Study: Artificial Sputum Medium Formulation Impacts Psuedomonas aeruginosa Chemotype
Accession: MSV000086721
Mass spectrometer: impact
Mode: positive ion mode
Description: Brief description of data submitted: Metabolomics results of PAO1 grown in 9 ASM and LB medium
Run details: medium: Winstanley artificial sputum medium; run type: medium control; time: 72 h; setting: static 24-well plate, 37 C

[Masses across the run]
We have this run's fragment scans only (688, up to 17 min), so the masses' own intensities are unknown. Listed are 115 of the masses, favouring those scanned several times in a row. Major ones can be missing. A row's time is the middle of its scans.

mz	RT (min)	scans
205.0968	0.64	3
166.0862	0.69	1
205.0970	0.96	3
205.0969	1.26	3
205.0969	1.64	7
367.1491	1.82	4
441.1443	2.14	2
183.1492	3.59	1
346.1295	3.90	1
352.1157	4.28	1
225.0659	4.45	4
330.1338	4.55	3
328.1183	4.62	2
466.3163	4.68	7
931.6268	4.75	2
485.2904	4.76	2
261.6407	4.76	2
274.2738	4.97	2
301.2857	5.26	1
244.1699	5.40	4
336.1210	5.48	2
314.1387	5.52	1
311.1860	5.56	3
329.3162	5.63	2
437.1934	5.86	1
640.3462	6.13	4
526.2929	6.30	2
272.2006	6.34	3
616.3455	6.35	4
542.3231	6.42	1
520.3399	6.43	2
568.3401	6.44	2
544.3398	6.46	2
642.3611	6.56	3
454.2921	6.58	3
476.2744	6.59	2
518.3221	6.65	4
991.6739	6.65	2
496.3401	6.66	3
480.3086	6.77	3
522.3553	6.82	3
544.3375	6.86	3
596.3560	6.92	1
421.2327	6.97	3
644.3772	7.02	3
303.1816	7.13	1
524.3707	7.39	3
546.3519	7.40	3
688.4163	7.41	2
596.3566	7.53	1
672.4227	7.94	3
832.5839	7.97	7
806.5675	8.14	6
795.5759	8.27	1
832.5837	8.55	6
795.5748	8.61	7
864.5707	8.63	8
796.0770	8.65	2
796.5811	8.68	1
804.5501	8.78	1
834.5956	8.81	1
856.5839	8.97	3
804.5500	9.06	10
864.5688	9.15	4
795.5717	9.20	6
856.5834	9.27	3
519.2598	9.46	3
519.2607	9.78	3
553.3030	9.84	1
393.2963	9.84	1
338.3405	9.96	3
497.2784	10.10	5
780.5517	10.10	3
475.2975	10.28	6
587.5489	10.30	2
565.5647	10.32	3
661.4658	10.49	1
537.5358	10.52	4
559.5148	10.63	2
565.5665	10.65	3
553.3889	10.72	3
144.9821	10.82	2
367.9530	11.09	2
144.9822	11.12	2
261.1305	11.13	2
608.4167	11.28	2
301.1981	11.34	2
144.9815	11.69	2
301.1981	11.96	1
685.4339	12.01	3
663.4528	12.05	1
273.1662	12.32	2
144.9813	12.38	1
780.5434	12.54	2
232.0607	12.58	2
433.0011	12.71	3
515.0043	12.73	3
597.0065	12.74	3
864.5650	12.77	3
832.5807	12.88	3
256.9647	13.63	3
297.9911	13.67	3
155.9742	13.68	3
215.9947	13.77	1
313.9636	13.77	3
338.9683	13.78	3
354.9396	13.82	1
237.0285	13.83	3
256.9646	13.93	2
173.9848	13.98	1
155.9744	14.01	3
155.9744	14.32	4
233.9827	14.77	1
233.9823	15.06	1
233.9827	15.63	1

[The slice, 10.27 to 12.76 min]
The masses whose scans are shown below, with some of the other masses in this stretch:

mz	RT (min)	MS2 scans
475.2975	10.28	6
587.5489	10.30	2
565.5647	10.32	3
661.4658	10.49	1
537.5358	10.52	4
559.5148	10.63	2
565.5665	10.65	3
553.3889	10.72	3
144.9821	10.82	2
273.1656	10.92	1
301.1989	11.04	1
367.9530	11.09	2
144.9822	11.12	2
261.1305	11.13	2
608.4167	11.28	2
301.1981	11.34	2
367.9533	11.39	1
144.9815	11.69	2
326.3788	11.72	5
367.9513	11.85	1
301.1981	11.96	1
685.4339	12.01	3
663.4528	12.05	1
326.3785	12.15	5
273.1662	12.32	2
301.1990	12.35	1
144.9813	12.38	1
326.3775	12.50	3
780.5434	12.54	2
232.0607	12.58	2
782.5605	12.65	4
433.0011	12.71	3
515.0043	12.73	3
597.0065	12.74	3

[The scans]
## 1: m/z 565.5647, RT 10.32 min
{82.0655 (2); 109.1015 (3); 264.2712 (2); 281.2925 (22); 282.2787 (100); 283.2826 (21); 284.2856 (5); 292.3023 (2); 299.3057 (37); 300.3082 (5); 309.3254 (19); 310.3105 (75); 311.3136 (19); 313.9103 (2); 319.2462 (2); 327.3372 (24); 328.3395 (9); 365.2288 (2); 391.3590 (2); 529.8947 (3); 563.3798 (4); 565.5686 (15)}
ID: Likely N-[2-(hexadecanoylamino)ethyl]octadecanamide, CCCCCCCCCCCCCCCCCC(=O)NCCNC(=O)CCCCCCCCCCCCCCC or a close isomer (C36H72N2O2, [M+H]+).
Peaks:
565.5686 = C36H73N2O2+ (precursor)
327.3372 = C20H43N2O+
310.3105 = C20H40NO+
309.3254 = C20H41N2+
299.3057 = C18H39N2O+
282.2787 = C18H36NO+

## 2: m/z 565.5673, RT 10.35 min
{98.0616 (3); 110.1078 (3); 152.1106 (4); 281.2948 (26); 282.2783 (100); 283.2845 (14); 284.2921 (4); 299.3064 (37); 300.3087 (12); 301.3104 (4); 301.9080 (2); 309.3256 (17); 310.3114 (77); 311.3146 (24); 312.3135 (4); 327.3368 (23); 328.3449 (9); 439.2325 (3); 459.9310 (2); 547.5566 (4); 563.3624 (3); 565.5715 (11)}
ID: Likely N-[2-(hexadecanoylamino)ethyl]octadecanamide, CCCCCCCCCCCCCCCCCC(=O)NCCNC(=O)CCCCCCCCCCCCCCC or a close isomer (C36H72N2O2, [M+H]+).
Peaks:
565.5715 = C36H73N2O2+ (precursor)
327.3368 = C20H43N2O+
310.3114 = C20H40NO+
309.3256 = C20H41N2+
299.3064 = C18H39N2O+
282.2783 = C18H36NO+
281.2948 = C18H37N2+

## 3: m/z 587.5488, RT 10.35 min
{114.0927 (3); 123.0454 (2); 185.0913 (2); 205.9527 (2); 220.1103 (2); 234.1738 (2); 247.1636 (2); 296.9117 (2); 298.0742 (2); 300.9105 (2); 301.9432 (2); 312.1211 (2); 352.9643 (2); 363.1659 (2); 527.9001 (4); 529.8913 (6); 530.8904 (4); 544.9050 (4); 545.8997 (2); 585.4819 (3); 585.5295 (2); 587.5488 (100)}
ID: Elutes with scan 1, and the two masses fit one molecule, C36H72N2O2, as [M+H]+ there and [M+Na]+ here. So this ion is probably C36H72N2NaO2+.

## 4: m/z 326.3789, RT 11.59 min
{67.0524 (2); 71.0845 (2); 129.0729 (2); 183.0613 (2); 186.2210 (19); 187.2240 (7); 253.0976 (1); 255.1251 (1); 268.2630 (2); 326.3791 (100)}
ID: Tentatively Didecyl-dimethylammonium, CCCCCCCCCC[N+](C)(C)CCCCCCCCCC or a related isomer (C22H48N, [M]+). A better scan would help confirm this.
Peaks:
326.3791 = C22H48N+ (precursor)
186.2210 = C12H28N+ (C10H20 lost)
71.0845 = C5H11+

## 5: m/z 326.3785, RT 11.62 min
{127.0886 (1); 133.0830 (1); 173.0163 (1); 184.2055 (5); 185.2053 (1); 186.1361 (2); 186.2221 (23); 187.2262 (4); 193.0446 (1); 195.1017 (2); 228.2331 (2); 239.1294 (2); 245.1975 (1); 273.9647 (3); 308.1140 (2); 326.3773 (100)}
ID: Likely Didecyl-dimethylammonium, CCCCCCCCCC[N+](C)(C)CCCCCCCCCC or a close isomer (C22H48N, [M]+).
Peaks:
326.3773 = C22H48N+ (precursor)
186.2221 = C12H28N+ (C10H20 lost)
184.2055 = C12H26N+ (C10H22 lost)
Structure candidates for C22H48N [M]+, most likely first:
45% Didecyl-dimethylammonium, CCCCCCCCCC[N+](C)(C)CCCCCCCCCC
4% decyl-dimethyl-(8-methylnonyl)azanium, CCCCCCCCCC[N+](C)(C)CCCCCCCC(C)C
51% something else

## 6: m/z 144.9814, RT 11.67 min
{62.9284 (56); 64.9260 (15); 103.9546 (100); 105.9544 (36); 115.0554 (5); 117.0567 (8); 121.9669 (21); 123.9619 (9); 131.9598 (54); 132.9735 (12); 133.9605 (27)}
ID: Likely inorganic or metal-containing ion.

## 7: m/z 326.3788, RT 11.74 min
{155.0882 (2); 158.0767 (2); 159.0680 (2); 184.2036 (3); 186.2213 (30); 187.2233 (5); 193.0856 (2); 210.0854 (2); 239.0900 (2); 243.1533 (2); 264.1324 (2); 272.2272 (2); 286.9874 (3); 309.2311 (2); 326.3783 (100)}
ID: Tentatively Didecyl-dimethylammonium, CCCCCCCCCC[N+](C)(C)CCCCCCCCCC or a related isomer (C22H48N, [M]+).
Peaks:
326.3783 = C22H48N+ (precursor)
186.2213 = C12H28N+ (C10H20 lost)
Structure candidates for C22H48N [M]+, most likely first:
34% Didecyl-dimethylammonium, CCCCCCCCCC[N+](C)(C)CCCCCCCCCC
66% something else

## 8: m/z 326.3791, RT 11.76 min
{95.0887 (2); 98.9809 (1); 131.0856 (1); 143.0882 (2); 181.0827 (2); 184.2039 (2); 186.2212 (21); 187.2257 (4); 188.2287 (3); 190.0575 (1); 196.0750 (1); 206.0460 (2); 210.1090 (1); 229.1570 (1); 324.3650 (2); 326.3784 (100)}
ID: Tentatively Didecyl-dimethylammonium, CCCCCCCCCC[N+](C)(C)CCCCCCCCCC or a related isomer (C22H48N, [M]+). A better scan would help confirm this.
Peaks:
326.3784 = C22H48N+ (precursor)
186.2212 = C12H28N+ (C10H20 lost)

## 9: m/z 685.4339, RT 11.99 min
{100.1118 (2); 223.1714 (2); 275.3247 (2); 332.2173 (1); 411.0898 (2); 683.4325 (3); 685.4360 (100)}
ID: The ion is C42H63NaO4P+. This ion alone may not settle the call.

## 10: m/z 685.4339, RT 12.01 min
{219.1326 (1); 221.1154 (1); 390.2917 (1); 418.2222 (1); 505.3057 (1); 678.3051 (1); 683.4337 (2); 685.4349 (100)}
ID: The ion is C42H63NaO4P+. This ion alone may not settle the call.

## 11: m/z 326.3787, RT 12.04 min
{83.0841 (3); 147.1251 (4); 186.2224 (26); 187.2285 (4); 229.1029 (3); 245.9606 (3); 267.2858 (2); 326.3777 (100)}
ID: The ion is C22H48N+. A better scan would help confirm this.

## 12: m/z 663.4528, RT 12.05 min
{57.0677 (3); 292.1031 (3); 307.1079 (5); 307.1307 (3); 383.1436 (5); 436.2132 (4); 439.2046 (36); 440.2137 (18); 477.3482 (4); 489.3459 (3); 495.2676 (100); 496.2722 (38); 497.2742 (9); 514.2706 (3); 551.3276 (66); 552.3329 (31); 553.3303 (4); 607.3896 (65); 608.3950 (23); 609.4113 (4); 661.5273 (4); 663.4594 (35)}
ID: C42H63O4P, seen as [M+H]+. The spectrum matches Tris(2,4-di-tert-butylphenyl)phosphate, CC(C)(C)c1cc(C(C)(C)C)ccc1OP(=O)(Oc1ccc(C(C)(C)C)cc1C(C)(C)C)Oc1ccc(C(C)(C)C)cc1C(C)(C)C (MSI level 2).
Peaks:
663.4594 = C42H64O4P+ (precursor)
607.3896 = C38H56O4P+ (C4H8 lost)
551.3276 = C34H48O4P+ (C8H16 lost)
439.2046 = C26H32O4P+

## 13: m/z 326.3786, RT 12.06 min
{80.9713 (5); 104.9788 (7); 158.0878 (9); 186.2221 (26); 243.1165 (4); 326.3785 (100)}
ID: Tentatively Didecyl-dimethylammonium, CCCCCCCCCC[N+](C)(C)CCCCCCCCCC or a related isomer (C22H48N, [M]+). Likely class: Organonitrogen compounds.
Peaks:
326.3785 = C22H48N+ (precursor)
186.2221 = C12H28N+ (C10H20 lost)

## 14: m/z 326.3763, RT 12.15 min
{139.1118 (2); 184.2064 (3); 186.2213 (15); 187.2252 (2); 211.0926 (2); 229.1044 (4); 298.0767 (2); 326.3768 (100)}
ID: Tentatively Didecyl-dimethylammonium, CCCCCCCCCC[N+](C)(C)CCCCCCCCCC or a related isomer (C22H48N, [M]+). A better scan would help confirm this.
Peaks:
326.3768 = C22H48N+ (precursor)
186.2213 = C12H28N+ (C10H20 lost)
184.2064 = C12H26N+ (C10H22 lost)

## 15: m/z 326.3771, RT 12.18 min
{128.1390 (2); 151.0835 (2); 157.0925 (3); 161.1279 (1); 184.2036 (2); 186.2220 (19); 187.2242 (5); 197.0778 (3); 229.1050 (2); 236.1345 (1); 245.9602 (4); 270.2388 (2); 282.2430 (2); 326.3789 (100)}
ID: Likely Didecyl-dimethylammonium, CCCCCCCCCC[N+](C)(C)CCCCCCCCCC or a close isomer (C22H48N, [M]+). Likely class: Organonitrogen compounds. A better scan would help confirm this.
Peaks:
326.3789 = C22H48N+ (precursor)
186.2220 = C12H28N+ (C10H20 lost)
Structure candidates for C22H48N [M]+, most likely first:
27% Didecyl-dimethylammonium, CCCCCCCCCC[N+](C)(C)CCCCCCCCCC
73% something else

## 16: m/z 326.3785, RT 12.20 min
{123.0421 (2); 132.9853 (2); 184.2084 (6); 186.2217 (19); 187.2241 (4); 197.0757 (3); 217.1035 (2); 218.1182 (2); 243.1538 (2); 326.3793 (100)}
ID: Tentatively Didecyl-dimethylammonium, CCCCCCCCCC[N+](C)(C)CCCCCCCCCC or a related isomer (C22H48N, [M]+).
Peaks:
326.3793 = C22H48N+ (precursor)
186.2217 = C12H28N+ (C10H20 lost)

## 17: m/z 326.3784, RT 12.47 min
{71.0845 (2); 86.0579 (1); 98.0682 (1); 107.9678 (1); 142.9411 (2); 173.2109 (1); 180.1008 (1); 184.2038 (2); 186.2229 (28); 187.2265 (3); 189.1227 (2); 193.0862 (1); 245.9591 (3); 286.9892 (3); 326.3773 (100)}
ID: The ion is C22H48N+. A better scan would help confirm this.

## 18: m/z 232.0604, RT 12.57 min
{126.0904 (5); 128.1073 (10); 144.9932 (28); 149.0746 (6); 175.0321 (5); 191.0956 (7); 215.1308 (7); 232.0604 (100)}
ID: Likely 3[N-Morpholino]propane sulfonic acid, O=S(=O)(O)CCCN1CCOCC1 (C7H15NO4S, [M+Na]+). A better scan would help confirm this.
Peaks:
232.0604 = C7H15NNaO4S+ (precursor)
144.9932 = C3H6NaO3S+ (C4H9NO lost)
128.1073 = C7H14NO+ from *CCCN1CCOCC1
126.0904 = C7H12NO+
Structure candidates for C7H15NO4S [M+Na]+, most likely first:
86% 3[N-Morpholino]propane sulfonic acid, O=S(=O)(O)CCCN1CCOCC1
14% something else

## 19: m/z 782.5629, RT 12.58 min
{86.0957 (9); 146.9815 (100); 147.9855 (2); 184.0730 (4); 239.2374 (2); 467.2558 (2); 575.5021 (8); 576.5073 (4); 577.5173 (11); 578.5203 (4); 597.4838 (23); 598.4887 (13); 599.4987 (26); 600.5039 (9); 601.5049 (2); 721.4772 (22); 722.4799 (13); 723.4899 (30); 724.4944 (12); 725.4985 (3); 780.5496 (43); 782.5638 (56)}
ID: Ion C42H82NNaO8P+, likely [M+Na]+ of C42H82NO8P; structure open.
Peaks:
782.5638 = C42H82NNaO8P+ (precursor)
723.4899 = C39H73NaO8P+ (C3H9N lost)
599.4987 = C37H68NaO4+ (C5H14NO4P lost)
146.9815 = C2H5NaO4P+
86.0957 = C5H12N+

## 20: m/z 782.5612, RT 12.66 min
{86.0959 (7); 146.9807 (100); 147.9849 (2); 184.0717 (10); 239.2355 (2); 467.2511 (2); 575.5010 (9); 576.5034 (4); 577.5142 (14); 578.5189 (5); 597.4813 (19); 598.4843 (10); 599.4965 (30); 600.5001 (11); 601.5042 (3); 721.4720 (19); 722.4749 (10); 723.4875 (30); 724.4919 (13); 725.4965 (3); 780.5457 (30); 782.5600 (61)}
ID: Mass differences fit C3H9N to 723.4875.

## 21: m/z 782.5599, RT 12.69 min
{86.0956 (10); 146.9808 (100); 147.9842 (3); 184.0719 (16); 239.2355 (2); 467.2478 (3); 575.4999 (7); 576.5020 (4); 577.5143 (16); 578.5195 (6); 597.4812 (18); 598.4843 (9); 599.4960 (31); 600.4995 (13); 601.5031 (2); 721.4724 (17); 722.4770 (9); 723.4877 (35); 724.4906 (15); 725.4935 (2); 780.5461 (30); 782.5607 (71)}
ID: Tentatively the lipid PC 34:2 (C42H80NO8P, [M+Na]+). The selected precursor is its M+2 isotope peak.

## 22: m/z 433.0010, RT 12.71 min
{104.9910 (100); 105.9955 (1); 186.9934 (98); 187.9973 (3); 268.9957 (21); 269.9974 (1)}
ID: Likely salt cluster ion: C10H15O10Na6+.

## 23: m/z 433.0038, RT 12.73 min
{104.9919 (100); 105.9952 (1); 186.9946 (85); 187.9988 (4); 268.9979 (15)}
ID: Likely salt cluster ion: C10H15O10Na6+.

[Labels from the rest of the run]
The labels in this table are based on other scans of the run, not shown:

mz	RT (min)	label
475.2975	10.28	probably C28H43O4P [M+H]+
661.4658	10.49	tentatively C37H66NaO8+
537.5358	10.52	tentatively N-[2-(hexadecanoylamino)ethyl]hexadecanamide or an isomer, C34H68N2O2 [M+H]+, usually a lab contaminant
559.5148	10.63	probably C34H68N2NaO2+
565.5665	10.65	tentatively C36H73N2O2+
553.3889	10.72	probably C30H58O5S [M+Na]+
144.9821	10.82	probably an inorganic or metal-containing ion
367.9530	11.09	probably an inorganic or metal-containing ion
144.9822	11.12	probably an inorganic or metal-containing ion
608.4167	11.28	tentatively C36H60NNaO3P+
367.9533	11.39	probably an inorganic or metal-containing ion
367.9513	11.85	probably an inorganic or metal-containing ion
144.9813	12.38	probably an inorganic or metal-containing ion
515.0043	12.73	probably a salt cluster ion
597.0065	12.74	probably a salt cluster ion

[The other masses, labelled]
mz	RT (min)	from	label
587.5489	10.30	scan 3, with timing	probably [M+Na]+ of the molecule that gives 565.5647 (likely N-[2-(hexadecanoylamino)ethyl]octadecanamide or an isomer), usually a lab contaminant
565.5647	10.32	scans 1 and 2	likely N-[2-(hexadecanoylamino)ethyl]octadecanamide or an isomer, C36H72N2O2 [M+H]+, usually a lab contaminant
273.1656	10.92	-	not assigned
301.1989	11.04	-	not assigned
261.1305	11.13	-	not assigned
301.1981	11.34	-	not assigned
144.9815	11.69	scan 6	probably an inorganic or metal-containing ion
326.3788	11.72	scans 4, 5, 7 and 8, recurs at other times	likely Didecyl-dimethylammonium or an isomer, C22H48N [M]+, usually a lab contaminant (perhaps background, or a peak's tail)
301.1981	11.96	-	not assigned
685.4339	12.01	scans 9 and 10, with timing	probably [M+Na]+ of the molecule that gives 663.4528 (putatively Tris(2,4-di-tert-butylphenyl)phosphate), usually a lab contaminant
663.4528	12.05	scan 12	putatively Tris(2,4-di-tert-butylphenyl)phosphate, C42H63O4P [M+H]+, usually a lab contaminant
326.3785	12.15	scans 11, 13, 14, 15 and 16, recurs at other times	likely Didecyl-dimethylammonium or an isomer, C22H48N [M]+, usually a lab contaminant (perhaps background, or a peak's tail)
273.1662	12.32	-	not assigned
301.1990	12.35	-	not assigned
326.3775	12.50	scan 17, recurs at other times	probably C22H48N+ (perhaps background, or a peak's tail)
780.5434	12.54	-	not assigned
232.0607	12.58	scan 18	likely 3[N-Morpholino]propane sulfonic acid, C7H15NO4S [M+Na]+, usually a lab contaminant
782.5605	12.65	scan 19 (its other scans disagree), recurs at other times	probably C42H82NO8P [M+Na]+ (perhaps background, or a peak's tail)
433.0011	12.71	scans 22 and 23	probably a salt cluster ion

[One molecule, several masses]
- At 10.32 min, 2 masses probably come from one molecule, likely N-[2-(hexadecanoylamino)ethyl]octadecanamide or an isomer (C36H72N2O2), usually a lab contaminant: 565.5647 [M+H]+ and 587.5489 [M+Na]+.
- At 12.05 min, 2 masses probably come from one molecule, putatively Tris(2,4-di-tert-butylphenyl)phosphate (C42H63O4P), usually a lab contaminant: 663.4528 [M+H]+ and 685.4339 [M+Na]+.